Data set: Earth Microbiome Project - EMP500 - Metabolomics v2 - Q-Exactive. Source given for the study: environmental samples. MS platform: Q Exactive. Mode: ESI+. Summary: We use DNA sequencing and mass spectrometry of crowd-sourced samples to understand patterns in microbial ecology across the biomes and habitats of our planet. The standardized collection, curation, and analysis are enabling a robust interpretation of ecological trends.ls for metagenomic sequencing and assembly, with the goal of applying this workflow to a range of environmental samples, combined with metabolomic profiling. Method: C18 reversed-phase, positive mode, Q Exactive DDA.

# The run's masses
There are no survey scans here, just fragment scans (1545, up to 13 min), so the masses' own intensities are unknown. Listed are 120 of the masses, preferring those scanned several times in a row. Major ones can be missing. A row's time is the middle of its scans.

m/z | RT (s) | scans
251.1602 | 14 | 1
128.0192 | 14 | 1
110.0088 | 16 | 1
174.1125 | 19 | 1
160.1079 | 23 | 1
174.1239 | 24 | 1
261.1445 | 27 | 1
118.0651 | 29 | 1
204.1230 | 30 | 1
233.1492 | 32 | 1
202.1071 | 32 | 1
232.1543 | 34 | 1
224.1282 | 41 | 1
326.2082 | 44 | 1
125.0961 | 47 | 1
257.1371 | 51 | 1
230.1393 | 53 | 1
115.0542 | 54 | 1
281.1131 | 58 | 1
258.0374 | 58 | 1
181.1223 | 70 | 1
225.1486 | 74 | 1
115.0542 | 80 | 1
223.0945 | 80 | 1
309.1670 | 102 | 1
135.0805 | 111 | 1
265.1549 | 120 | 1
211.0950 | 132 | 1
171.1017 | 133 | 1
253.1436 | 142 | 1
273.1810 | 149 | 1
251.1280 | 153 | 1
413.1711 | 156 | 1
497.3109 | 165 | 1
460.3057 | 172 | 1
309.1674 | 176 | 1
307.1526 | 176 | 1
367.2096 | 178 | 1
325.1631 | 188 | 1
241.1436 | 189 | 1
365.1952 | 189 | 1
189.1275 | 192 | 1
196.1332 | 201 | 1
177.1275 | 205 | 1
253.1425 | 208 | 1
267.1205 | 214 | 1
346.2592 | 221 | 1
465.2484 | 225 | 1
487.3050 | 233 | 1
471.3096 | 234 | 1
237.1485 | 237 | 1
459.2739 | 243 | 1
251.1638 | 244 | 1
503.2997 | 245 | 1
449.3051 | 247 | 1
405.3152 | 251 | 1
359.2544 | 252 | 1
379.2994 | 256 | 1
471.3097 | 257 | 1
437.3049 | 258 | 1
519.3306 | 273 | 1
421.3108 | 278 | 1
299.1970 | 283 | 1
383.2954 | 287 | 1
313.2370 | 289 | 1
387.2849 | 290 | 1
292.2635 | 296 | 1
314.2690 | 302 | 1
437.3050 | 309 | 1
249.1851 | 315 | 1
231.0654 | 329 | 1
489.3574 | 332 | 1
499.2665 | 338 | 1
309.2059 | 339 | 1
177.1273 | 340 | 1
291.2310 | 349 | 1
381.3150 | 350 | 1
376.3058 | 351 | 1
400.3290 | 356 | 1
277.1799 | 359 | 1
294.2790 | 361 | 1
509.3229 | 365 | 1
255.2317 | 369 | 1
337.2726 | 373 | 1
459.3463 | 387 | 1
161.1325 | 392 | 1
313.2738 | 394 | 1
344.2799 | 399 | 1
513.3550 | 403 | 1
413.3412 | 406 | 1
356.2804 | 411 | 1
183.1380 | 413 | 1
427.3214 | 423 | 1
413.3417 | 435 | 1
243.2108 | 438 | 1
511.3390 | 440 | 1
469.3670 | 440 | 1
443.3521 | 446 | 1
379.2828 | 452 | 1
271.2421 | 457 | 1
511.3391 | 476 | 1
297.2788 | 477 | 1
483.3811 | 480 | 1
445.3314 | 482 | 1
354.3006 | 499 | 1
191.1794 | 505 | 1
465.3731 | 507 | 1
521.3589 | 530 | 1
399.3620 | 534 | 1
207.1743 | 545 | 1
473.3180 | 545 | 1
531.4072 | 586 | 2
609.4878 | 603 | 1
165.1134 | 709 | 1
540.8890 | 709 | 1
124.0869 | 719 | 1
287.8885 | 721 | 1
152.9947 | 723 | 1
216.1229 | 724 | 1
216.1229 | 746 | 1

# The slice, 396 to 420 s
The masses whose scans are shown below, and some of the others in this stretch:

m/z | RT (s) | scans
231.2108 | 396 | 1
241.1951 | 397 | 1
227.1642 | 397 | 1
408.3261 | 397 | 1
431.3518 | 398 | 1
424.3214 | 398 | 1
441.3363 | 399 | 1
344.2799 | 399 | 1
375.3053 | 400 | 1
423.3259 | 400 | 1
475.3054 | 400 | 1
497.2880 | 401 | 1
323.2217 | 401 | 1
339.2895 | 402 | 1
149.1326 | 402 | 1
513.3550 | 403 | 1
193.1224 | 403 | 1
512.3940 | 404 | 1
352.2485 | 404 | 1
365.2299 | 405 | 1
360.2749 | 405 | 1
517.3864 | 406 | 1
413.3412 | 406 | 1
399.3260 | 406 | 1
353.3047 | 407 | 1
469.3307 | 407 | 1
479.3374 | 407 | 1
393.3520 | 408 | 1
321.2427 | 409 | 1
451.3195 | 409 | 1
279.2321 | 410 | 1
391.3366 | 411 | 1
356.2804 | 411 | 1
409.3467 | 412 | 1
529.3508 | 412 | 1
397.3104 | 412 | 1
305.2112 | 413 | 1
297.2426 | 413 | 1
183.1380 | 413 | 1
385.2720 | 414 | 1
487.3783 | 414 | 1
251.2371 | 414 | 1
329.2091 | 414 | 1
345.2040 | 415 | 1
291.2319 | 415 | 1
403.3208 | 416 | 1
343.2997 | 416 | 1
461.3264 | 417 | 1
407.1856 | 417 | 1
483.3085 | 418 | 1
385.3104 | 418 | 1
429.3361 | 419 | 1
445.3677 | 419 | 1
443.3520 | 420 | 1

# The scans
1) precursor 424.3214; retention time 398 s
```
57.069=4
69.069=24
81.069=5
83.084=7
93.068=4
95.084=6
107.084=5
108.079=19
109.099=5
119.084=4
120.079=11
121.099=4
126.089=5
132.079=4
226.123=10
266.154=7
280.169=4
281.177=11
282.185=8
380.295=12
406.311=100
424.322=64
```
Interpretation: Losses from the precursor: H2O to 406.311. Candidate ion formulas, none certain: C28H42NO2+, score 0.87. The first would be C28H41NO2 as [M+H]+. Assuming C28H42NO2+: assigned product ions: 406.311 C28H40NO+, 380.295 C26H38NO+, 282.185 C19H24NO+, 280.169 C19H22NO+, 266.154 C18H20NO+, 226.123 C15H16NO+, 57.069 C4H9+.

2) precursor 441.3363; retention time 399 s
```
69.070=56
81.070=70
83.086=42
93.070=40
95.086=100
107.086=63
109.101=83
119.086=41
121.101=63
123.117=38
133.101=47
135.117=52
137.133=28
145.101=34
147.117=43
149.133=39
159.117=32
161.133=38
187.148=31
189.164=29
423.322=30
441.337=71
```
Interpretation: The ion is C29H45O3+.
Fragment ions: m/z 69.070 C5H9+ | m/z 81.070 C6H9+ | m/z 83.086 C6H11+ | m/z 93.070 C7H9+ | m/z 95.086 C7H11+ | m/z 107.086 C8H11+ | m/z 109.101 C8H13+ | m/z 119.086 C9H11+ | m/z 137.133 C10H17+ | m/z 187.148 C14H19+ | m/z 189.164 C14H21+ | m/z 441.337 precursor

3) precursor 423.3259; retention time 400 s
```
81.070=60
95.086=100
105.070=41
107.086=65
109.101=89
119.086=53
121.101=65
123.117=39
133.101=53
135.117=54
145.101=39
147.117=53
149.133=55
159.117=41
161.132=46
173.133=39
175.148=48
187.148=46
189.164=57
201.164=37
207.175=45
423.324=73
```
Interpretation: Level 3: related to the [M+H-H2O]+ ion of Beta-Boswellic acid, CC1CCC2(C)CCC3(C)C(=CCC4C5(C)CCC(O)C(C)(C(=O)O)C5CCC43C)C2C1C, with -CH4 (-16.0313 Da). That gives C29H43O2+. The link is tentative.
Fragment ions: m/z 81.070 C6H9+ | m/z 95.086 C7H11+ | m/z 105.070 C8H9+ | m/z 107.086 C8H11+ | m/z 109.101 C8H13+ | m/z 119.086 C9H11+ | m/z 175.148 C13H19+ | m/z 187.148 C14H19+ | m/z 189.164 C14H21+ | m/z 201.164 C15H21+ | m/z 423.324 precursor

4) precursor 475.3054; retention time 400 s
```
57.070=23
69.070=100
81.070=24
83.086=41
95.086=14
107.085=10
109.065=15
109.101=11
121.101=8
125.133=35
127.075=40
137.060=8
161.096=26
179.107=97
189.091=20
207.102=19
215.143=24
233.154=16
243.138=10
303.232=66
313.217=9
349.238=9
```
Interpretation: The ion is C28H43O6+.
Fragment ions: m/z 57.070 C4H9+ | m/z 69.070 C5H9+ | m/z 81.070 C6H9+ | m/z 83.086 C6H11+ | m/z 95.086 C7H11+ | m/z 107.085 C8H11+ | m/z 109.065 C7H9O+ | m/z 109.101 C8H13+ | m/z 125.133 C9H17+ | m/z 127.075 C7H11O2+ | m/z 137.060 C8H9O2+ | m/z 161.096 C11H13O+ | m/z 179.107 C11H15O2+ | m/z 189.091 C12H13O2+ | m/z 207.102 C12H15O3+ | m/z 215.143 C15H19O+ | m/z 233.154 C15H21O2+ | m/z 243.138 C16H19O2+ | m/z 303.232 C20H31O2+ (C8H12O4 lost) | m/z 313.217 C21H29O2+ (C7H14O4 lost) | m/z 349.238 C21H33O4+ (C7H10O2 lost)

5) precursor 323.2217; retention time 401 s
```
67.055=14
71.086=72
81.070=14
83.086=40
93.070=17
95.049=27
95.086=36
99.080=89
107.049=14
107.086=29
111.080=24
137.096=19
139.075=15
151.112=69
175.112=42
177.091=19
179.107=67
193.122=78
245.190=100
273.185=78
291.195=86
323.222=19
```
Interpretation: The ion is C19H31O4+.
Fragment ions: m/z 67.055 C5H7+ | m/z 71.086 C5H11+ | m/z 81.070 C6H9+ | m/z 83.086 C6H11+ | m/z 93.070 C7H9+ | m/z 95.049 C6H7O+ | m/z 95.086 C7H11+ | m/z 99.080 C6H11O+ | m/z 107.049 C7H7O+ | m/z 107.086 C8H11+ | m/z 111.080 C7H11O+ | m/z 137.096 C9H13O+ (C10H18O3 lost) | m/z 139.075 C8H11O2+ (C11H20O2 lost) | m/z 151.112 C10H15O+ (C9H16O3 lost) | m/z 175.112 C12H15O+ (C7H16O3 lost) | m/z 177.091 C11H13O2+ (C8H18O2 lost) | m/z 179.107 C11H15O2+ (C8H16O2 lost) | m/z 193.122 C12H17O2+ (C7H14O2 lost) | m/z 245.190 C17H25O+ (C2H6O3 lost) | m/z 273.185 C18H25O2+ | m/z 291.195 C18H27O3+ (CH4O lost) | m/z 323.222 precursor

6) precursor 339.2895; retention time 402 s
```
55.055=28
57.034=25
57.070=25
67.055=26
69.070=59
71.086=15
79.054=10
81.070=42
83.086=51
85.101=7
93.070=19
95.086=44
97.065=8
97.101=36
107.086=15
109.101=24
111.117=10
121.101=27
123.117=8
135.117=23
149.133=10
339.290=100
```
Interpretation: The ion is C21H39O3+.
Fragment ions: m/z 55.055 C4H7+ | m/z 57.034 C3H5O+ | m/z 57.070 C4H9+ | m/z 67.055 C5H7+ | m/z 69.070 C5H9+ | m/z 71.086 C5H11+ | m/z 79.054 C6H7+ | m/z 81.070 C6H9+ | m/z 83.086 C6H11+ | m/z 85.101 C6H13+ | m/z 93.070 C7H9+ | m/z 95.086 C7H11+ | m/z 97.065 C6H9O+ | m/z 97.101 C7H13+ | m/z 107.086 C8H11+ | m/z 109.101 C8H13+ | m/z 111.117 C8H15+ | m/z 339.290 precursor

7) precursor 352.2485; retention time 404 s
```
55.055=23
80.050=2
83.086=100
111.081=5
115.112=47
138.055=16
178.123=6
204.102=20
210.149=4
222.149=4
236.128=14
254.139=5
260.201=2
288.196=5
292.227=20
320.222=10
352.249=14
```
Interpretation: Likely formula C20H33NO4 ([M+H]+, ion C20H34NO4+).
Fragment ions: m/z 55.055 C4H7+ | m/z 83.086 C6H11+ | m/z 111.081 C7H11O+ | m/z 115.112 C7H15O+ | m/z 138.055 C7H8NO2+ | m/z 178.123 C11H16NO+ (C9H18O3 lost) | m/z 210.149 C12H20NO2+ (C8H14O2 lost) | m/z 236.128 C13H18NO3+ (C7H16O lost) | m/z 254.139 C13H20NO4+ (C7H14 lost) | m/z 288.196 C18H26NO2+ | m/z 292.227 C18H30NO2+ (C2H4O2 lost) | m/z 320.222 C19H30NO3+ (CH4O lost) | m/z 352.249 precursor

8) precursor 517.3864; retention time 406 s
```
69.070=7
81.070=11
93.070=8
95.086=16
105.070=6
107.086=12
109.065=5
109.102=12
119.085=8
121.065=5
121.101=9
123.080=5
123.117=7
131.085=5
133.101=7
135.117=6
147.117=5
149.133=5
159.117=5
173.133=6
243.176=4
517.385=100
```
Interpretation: By mass alone: 123.080 C8H11O+, 121.065 C8H9O+, 119.085 C9H11+, 109.102 C8H13+, 109.065 C7H9O+, 107.086 C8H11+, 105.070 C8H9+, 95.086 C7H11+, 93.070 C7H9+, 81.070 C6H9+, 69.070 C5H9+. Candidate ion formulas, none certain: C30H54NaO5+, score 0.15.

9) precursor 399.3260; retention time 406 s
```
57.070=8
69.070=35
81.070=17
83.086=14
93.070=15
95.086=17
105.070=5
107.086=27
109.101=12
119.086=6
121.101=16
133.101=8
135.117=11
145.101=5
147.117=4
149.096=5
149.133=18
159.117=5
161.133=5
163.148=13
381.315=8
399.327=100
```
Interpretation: The ion is C27H43O2+.
Fragment ions: m/z 57.070 C4H9+ | m/z 69.070 C5H9+ | m/z 81.070 C6H9+ | m/z 83.086 C6H11+ | m/z 93.070 C7H9+ | m/z 95.086 C7H11+ | m/z 105.070 C8H9+ | m/z 107.086 C8H11+ | m/z 109.101 C8H13+ | m/z 119.086 C9H11+ | m/z 149.096 C10H13O+ | m/z 163.148 C12H19+ | m/z 381.315 C27H41O+ (H2O lost) | m/z 399.327 precursor

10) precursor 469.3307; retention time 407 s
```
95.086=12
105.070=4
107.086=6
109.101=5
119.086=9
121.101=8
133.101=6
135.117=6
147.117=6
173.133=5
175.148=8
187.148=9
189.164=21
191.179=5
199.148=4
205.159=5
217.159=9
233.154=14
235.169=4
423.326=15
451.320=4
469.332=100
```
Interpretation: The ion is C30H45O4+.
Fragment ions: m/z 95.086 C7H11+ | m/z 105.070 C8H9+ | m/z 107.086 C8H11+ | m/z 109.101 C8H13+ | m/z 119.086 C9H11+ | m/z 175.148 C13H19+ | m/z 187.148 C14H19+ | m/z 189.164 C14H21+ | m/z 191.179 C14H23+ | m/z 199.148 C15H19+ | m/z 205.159 C14H21O+ | m/z 217.159 C15H21O+ | m/z 233.154 C15H21O2+ | m/z 235.169 C15H23O2+ | m/z 423.326 C29H43O2+ (CH2O2 lost) | m/z 451.320 C30H43O3+ (H2O lost) | m/z 469.332 precursor

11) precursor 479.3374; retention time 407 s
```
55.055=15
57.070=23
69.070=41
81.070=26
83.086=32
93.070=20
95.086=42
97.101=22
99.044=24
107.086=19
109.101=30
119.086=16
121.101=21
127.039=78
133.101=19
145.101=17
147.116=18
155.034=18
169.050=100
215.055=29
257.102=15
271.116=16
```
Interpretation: Tentative composition C28H47O6+.
Fragment ions: m/z 55.055 C4H7+ | m/z 57.070 C4H9+ | m/z 69.070 C5H9+ | m/z 81.070 C6H9+ | m/z 83.086 C6H11+ | m/z 93.070 C7H9+ | m/z 95.086 C7H11+ | m/z 97.101 C7H13+ | m/z 99.044 C5H7O2+ | m/z 107.086 C8H11+ | m/z 109.101 C8H13+ | m/z 119.086 C9H11+ | m/z 127.039 C6H7O3+ | m/z 155.034 C7H7O4+ | m/z 169.050 C8H9O4+ | m/z 215.055 C9H11O6+ | m/z 257.102 C12H17O6+

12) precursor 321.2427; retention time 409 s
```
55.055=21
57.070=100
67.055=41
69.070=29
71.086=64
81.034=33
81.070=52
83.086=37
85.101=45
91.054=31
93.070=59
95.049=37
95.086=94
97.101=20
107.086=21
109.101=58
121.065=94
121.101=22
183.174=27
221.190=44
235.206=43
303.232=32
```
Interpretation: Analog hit: FA 18:3;O | [M+H]+ | delta +26.0157 | +C2H2. Ion C20H33O3+, neutral C20H32O3. The scaffold is a hypothesis.
Fragment ions: m/z 55.055 C4H7+ | m/z 57.070 C4H9+ | m/z 67.055 C5H7+ | m/z 69.070 C5H9+ | m/z 71.086 C5H11+ | m/z 81.034 C5H5O+ | m/z 81.070 C6H9+ | m/z 83.086 C6H11+ | m/z 85.101 C6H13+ | m/z 91.054 C7H7+ | m/z 93.070 C7H9+ | m/z 95.049 C6H7O+ | m/z 95.086 C7H11+ | m/z 97.101 C7H13+ | m/z 107.086 C8H11+ | m/z 109.101 C8H13+ | m/z 121.065 C8H9O+ | m/z 303.232 C20H31O2+ (H2O lost)

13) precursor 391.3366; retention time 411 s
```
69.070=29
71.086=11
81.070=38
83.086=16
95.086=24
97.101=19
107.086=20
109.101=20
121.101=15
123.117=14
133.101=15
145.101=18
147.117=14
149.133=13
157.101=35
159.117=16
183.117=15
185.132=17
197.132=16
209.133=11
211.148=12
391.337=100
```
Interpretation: Tentative composition C29H43+. Another ion of the same compound would help confirm this.
Fragment ions: m/z 69.070 C5H9+ | m/z 71.086 C5H11+ | m/z 81.070 C6H9+ | m/z 83.086 C6H11+ | m/z 95.086 C7H11+ | m/z 97.101 C7H13+ | m/z 107.086 C8H11+ | m/z 109.101 C8H13+ | m/z 157.101 C12H13+ | m/z 183.117 C14H15+ | m/z 185.132 C14H17+ | m/z 197.132 C15H17+ (C14H26 lost) | m/z 209.133 C16H17+ (C13H26 lost) | m/z 211.148 C16H19+ (C13H24 lost) | m/z 391.337 precursor

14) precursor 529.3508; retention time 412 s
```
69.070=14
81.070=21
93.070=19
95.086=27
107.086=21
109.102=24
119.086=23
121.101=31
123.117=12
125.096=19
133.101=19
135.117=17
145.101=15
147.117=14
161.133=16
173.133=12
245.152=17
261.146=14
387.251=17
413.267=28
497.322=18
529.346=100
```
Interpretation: By mass alone: 125.096 C8H13O+, 119.086 C9H11+, 109.102 C8H13+, 107.086 C8H11+, 95.086 C7H11+, 93.070 C7H9+, 81.070 C6H9+, 69.070 C5H9+.

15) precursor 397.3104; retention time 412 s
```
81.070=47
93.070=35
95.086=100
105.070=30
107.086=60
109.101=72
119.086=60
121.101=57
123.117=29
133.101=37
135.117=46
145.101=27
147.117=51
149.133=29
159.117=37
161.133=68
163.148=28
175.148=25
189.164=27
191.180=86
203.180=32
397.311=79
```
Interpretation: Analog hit: Trametenolic acid | CC(C)=CCCC(C(=O)O)C1CCC2(C)C3=C(CCC12C)C1(C)CCC(O)C(C)(C)C1CC3 | [M+H-H2O]+ | delta -42.0470 | -C3H6. Ion formula C27H41O2+.
Fragment ions: m/z 81.070 C6H9+ | m/z 93.070 C7H9+ | m/z 95.086 C7H11+ | m/z 105.070 C8H9+ | m/z 107.086 C8H11+ | m/z 109.101 C8H13+ | m/z 119.086 C9H11+ | m/z 175.148 C13H19+ | m/z 189.164 C14H21+ | m/z 191.180 C14H23+ | m/z 203.180 C15H23+ (C12H18O2 lost) | m/z 397.311 precursor

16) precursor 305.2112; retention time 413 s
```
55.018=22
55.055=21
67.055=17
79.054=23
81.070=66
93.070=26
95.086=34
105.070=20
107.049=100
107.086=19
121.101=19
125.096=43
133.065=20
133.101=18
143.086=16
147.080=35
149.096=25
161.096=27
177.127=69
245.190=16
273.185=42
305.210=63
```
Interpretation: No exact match. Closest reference: FA 18:3;O2 ([M+H-H2O]+ 293.2111), shifted by +12.0000 (+C). That gives C19H29O3+. The scaffold is a hypothesis.
Fragment ions: m/z 55.018 C3H3O+ | m/z 55.055 C4H7+ | m/z 67.055 C5H7+ | m/z 79.054 C6H7+ | m/z 81.070 C6H9+ | m/z 93.070 C7H9+ | m/z 95.086 C7H11+ | m/z 105.070 C8H9+ | m/z 107.049 C7H7O+ (C12H22O2 lost) | m/z 107.086 C8H11+ (C11H18O3 lost) | m/z 125.096 C8H13O+ (C11H16O2 lost) | m/z 133.065 C9H9O+ (C10H20O2 lost) | m/z 143.086 C11H11+ (C8H18O3 lost) | m/z 147.080 C10H11O+ (C9H18O2 lost) | m/z 149.096 C10H13O+ (C9H16O2 lost) | m/z 161.096 C11H13O+ (C8H16O2 lost) | m/z 177.127 C12H17O+ (C7H12O2 lost) | m/z 305.210 precursor

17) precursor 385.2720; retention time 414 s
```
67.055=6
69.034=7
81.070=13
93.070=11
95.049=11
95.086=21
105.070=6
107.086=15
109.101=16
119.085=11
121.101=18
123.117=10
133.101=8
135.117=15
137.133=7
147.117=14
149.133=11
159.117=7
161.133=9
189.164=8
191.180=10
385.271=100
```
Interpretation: By mass alone: 137.133 C10H17+, 119.085 C9H11+, 109.101 C8H13+, 107.086 C8H11+, 105.070 C8H9+, 95.086 C7H11+, 95.049 C6H7O+, 93.070 C7H9+, 81.070 C6H9+, 69.034 C4H5O+, 67.055 C5H7+. Candidate ion formulas, none certain: C23H38NaO3+, score 0.42.

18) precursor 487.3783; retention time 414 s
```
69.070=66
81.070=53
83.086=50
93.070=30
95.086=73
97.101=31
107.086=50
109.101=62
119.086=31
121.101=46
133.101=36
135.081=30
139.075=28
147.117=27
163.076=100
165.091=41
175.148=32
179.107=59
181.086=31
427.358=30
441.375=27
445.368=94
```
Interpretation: The ion is C31H51O4+.
Fragment ions: m/z 69.070 C5H9+ | m/z 81.070 C6H9+ | m/z 83.086 C6H11+ | m/z 93.070 C7H9+ | m/z 95.086 C7H11+ | m/z 97.101 C7H13+ | m/z 107.086 C8H11+ | m/z 109.101 C8H13+ | m/z 119.086 C9H11+ | m/z 135.081 C9H11O+ | m/z 139.075 C8H11O2+ | m/z 163.076 C10H11O2+ | m/z 165.091 C10H13O2+ | m/z 175.148 C13H19+ | m/z 179.107 C11H15O2+ | m/z 181.086 C10H13O3+ | m/z 427.358 C29H47O2+ (C2H4O2 lost) | m/z 445.368 C29H49O3+ (C2H2O lost)

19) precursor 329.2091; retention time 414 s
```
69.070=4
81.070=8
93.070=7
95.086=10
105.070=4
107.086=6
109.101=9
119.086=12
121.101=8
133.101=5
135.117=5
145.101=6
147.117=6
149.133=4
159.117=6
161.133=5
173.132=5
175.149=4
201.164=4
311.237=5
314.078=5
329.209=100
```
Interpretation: Tentative composition C19H30NaO3+.
Fragment ions: m/z 69.070 C5H9+ | m/z 81.070 C6H9+ | m/z 93.070 C7H9+ | m/z 95.086 C7H11+ | m/z 105.070 C8H9+ | m/z 107.086 C8H11+ | m/z 109.101 C8H13+ | m/z 119.086 C9H11+ | m/z 175.149 C13H19+ (C6H11NaO3 lost) | m/z 201.164 C15H21+ (C4H9NaO3 lost) | m/z 329.209 precursor

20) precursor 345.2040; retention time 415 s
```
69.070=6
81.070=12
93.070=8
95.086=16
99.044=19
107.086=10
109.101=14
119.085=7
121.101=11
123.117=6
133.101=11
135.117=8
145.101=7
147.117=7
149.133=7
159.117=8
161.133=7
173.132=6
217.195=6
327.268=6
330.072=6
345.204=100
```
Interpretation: Tentative composition C19H30NaO4+. A better scan would help confirm this.
Fragment ions: m/z 69.070 C5H9+ | m/z 81.070 C6H9+ | m/z 93.070 C7H9+ | m/z 95.086 C7H11+ | m/z 99.044 C5H7O2+ | m/z 107.086 C8H11+ | m/z 109.101 C8H13+ | m/z 119.085 C9H11+ | m/z 217.195 C16H25+ (C3H5NaO4 lost) | m/z 345.204 precursor

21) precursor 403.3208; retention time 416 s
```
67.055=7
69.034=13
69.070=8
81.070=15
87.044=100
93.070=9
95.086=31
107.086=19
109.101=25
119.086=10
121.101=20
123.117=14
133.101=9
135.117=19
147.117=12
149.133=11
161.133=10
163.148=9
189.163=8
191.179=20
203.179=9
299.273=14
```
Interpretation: The ion is C26H43O3+.
Fragment ions: m/z 67.055 C5H7+ | m/z 69.034 C4H5O+ | m/z 69.070 C5H9+ | m/z 81.070 C6H9+ | m/z 87.044 C4H7O2+ | m/z 93.070 C7H9+ | m/z 95.086 C7H11+ | m/z 107.086 C8H11+ | m/z 109.101 C8H13+ | m/z 119.086 C9H11+ | m/z 163.148 C12H19+ | m/z 189.163 C14H21+ | m/z 191.179 C14H23+ | m/z 203.179 C15H23+ | m/z 299.273 C22H35+ (C4H8O3 lost)

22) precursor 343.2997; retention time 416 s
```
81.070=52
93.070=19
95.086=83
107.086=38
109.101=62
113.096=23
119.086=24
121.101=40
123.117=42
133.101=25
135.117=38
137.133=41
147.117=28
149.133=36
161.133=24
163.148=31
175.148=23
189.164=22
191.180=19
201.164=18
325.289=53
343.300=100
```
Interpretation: Level 3: related to the [M+H-H2O]+ ion of 24(S)-hydroxycholesterol, CC(C)C(O)CCC(C)C1CCC2C3CC=C4CC(O)CCC4(C)C3CCC12C, with -C3H6 (-42.0470 Da). That gives C24H39O+. The link is tentative.
Fragment ions: m/z 81.070 C6H9+ | m/z 93.070 C7H9+ | m/z 95.086 C7H11+ | m/z 107.086 C8H11+ | m/z 109.101 C8H13+ | m/z 119.086 C9H11+ | m/z 137.133 C10H17+ | m/z 163.148 C12H19+ (C12H20O lost) | m/z 175.148 C13H19+ (C11H20O lost) | m/z 189.164 C14H21+ (C10H18O lost) | m/z 191.180 C14H23+ (C10H16O lost) | m/z 201.164 C15H21+ (C9H18O lost) | m/z 325.289 C24H37+ (H2O lost) | m/z 343.300 precursor

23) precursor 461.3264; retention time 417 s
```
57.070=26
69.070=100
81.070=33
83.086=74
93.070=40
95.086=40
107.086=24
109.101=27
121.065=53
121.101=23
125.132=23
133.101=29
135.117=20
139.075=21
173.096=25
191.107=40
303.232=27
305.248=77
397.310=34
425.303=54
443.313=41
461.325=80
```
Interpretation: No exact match. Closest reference: Ergosterol peroxide, CC(C)C(C)C=CC(C)C1CCC2C1(C)CCC1C23C=CC2(CC(O)CCC12C)OO3 ([M+H]+ 429.3363), shifted by +31.9898 (+O2). So [M+H]+ of C28H44O5. Treat the relationship as a lead only.
Fragment ions: m/z 57.070 C4H9+ | m/z 69.070 C5H9+ | m/z 81.070 C6H9+ | m/z 83.086 C6H11+ | m/z 93.070 C7H9+ | m/z 95.086 C7H11+ | m/z 107.086 C8H11+ | m/z 109.101 C8H13+ | m/z 121.065 C8H9O+ | m/z 139.075 C8H11O2+ | m/z 173.096 C12H13O+ | m/z 191.107 C12H15O2+ | m/z 461.325 precursor

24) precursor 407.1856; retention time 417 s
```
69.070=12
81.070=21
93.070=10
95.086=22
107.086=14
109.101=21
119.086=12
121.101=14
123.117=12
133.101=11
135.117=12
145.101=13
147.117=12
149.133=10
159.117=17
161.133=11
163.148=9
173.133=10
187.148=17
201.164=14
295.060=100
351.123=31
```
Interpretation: Losses from the precursor: C4H8 to 351.123. Candidate ion formulas, none certain: C25H27O5+, score 0.89. The first would be C25H26O5 as [M+H]+. Assuming C25H27O5+: assigned product ions: 351.123 C21H19O5+, 295.060 C17H11O5+, 201.164 C15H21+, 187.148 C14H19+, 163.148 C12H19+, 119.086 C9H11+, 109.101 C8H13+, 107.086 C8H11+, 95.086 C7H11+, 93.070 C7H9+, 81.070 C6H9+, 69.070 C5H9+.

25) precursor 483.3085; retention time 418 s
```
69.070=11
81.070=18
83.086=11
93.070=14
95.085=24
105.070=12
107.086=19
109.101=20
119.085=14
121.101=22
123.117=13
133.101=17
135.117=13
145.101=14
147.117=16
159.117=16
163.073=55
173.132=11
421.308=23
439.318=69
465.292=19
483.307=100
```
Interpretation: Likely formula C28H44O5 ([M+Na]+, ion C28H44NaO5+). A better scan would help confirm this.
Fragment ions: m/z 69.070 C5H9+ | m/z 81.070 C6H9+ | m/z 83.086 C6H11+ | m/z 93.070 C7H9+ | m/z 95.085 C7H11+ | m/z 105.070 C8H9+ | m/z 107.086 C8H11+ | m/z 109.101 C8H13+ | m/z 119.085 C9H11+ | m/z 163.073 C8H12NaO2+ | m/z 421.308 C27H42NaO2+ (CH2O3 lost) | m/z 439.318 C27H44NaO3+ (CO2 lost) | m/z 483.307 precursor

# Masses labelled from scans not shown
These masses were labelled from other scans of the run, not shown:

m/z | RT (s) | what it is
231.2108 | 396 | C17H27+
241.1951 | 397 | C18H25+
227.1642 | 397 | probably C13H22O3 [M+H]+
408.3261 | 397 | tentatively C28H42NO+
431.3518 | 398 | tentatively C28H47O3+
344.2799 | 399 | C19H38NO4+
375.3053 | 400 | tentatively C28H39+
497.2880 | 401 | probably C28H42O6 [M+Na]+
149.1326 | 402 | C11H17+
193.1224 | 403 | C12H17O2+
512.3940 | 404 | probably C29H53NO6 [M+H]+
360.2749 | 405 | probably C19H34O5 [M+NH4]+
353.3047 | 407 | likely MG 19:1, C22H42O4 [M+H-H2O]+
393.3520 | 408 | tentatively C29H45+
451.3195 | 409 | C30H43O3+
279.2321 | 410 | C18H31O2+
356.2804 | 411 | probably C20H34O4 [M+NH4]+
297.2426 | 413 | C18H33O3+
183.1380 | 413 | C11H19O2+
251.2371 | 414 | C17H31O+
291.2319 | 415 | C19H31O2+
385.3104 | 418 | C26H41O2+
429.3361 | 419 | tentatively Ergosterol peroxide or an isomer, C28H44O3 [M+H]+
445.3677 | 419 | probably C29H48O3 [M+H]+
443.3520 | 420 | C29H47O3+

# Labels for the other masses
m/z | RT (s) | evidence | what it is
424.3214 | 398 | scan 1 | not assigned
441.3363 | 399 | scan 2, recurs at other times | C29H45O3+ (perhaps background, or a peak's tail)
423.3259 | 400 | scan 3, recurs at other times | C29H43O2+ (perhaps background, or a peak's tail)
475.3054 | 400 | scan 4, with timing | probably [M+H]+ of the molecule that gives 497.2880 (C28H42O6)
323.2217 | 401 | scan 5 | C19H31O4+
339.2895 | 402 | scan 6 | C21H39O3+
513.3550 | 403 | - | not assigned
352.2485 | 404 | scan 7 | probably C20H33NO4 [M+H]+
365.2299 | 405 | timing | probably [M+Na]+ of the molecule that gives 360.2749 (C19H34O5)
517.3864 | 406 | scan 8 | not assigned
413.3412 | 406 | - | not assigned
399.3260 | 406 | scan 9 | C27H43O2+
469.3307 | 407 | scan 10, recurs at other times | C30H45O4+ (perhaps background, or a peak's tail)
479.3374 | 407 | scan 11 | tentatively C28H47O6+
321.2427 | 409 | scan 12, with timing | probably [M+H-H2O]+ of the molecule that gives 356.2804 (C20H34O4)
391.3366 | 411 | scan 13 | tentatively C29H43+
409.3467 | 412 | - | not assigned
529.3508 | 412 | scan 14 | not assigned
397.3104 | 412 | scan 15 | C27H41O2+
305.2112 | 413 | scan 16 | C19H29O3+
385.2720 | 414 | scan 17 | not assigned
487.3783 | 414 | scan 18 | C31H51O4+
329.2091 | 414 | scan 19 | tentatively C19H30NaO3+
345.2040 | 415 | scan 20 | tentatively C19H30NaO4+
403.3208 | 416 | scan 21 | C26H43O3+
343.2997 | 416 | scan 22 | C24H39O+
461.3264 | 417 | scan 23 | probably C28H44O5 [M+H]+
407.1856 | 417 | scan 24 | not assigned
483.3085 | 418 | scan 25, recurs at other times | probably C28H44O5 [M+Na]+ (perhaps background, or a peak's tail)

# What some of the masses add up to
- At 401 s, 2 masses probably come from one molecule, C28H42O6: 497.2880 [M+Na]+ and 475.3054 [M+H]+.
- At 405 s, 2 masses probably come from one molecule, C19H34O5: 360.2749 [M+NH4]+ and 365.2299 [M+Na]+.
- At 411 s, 2 masses probably come from one molecule, C20H34O4: 356.2804 [M+NH4]+ and 321.2427 [M+H-H2O]+.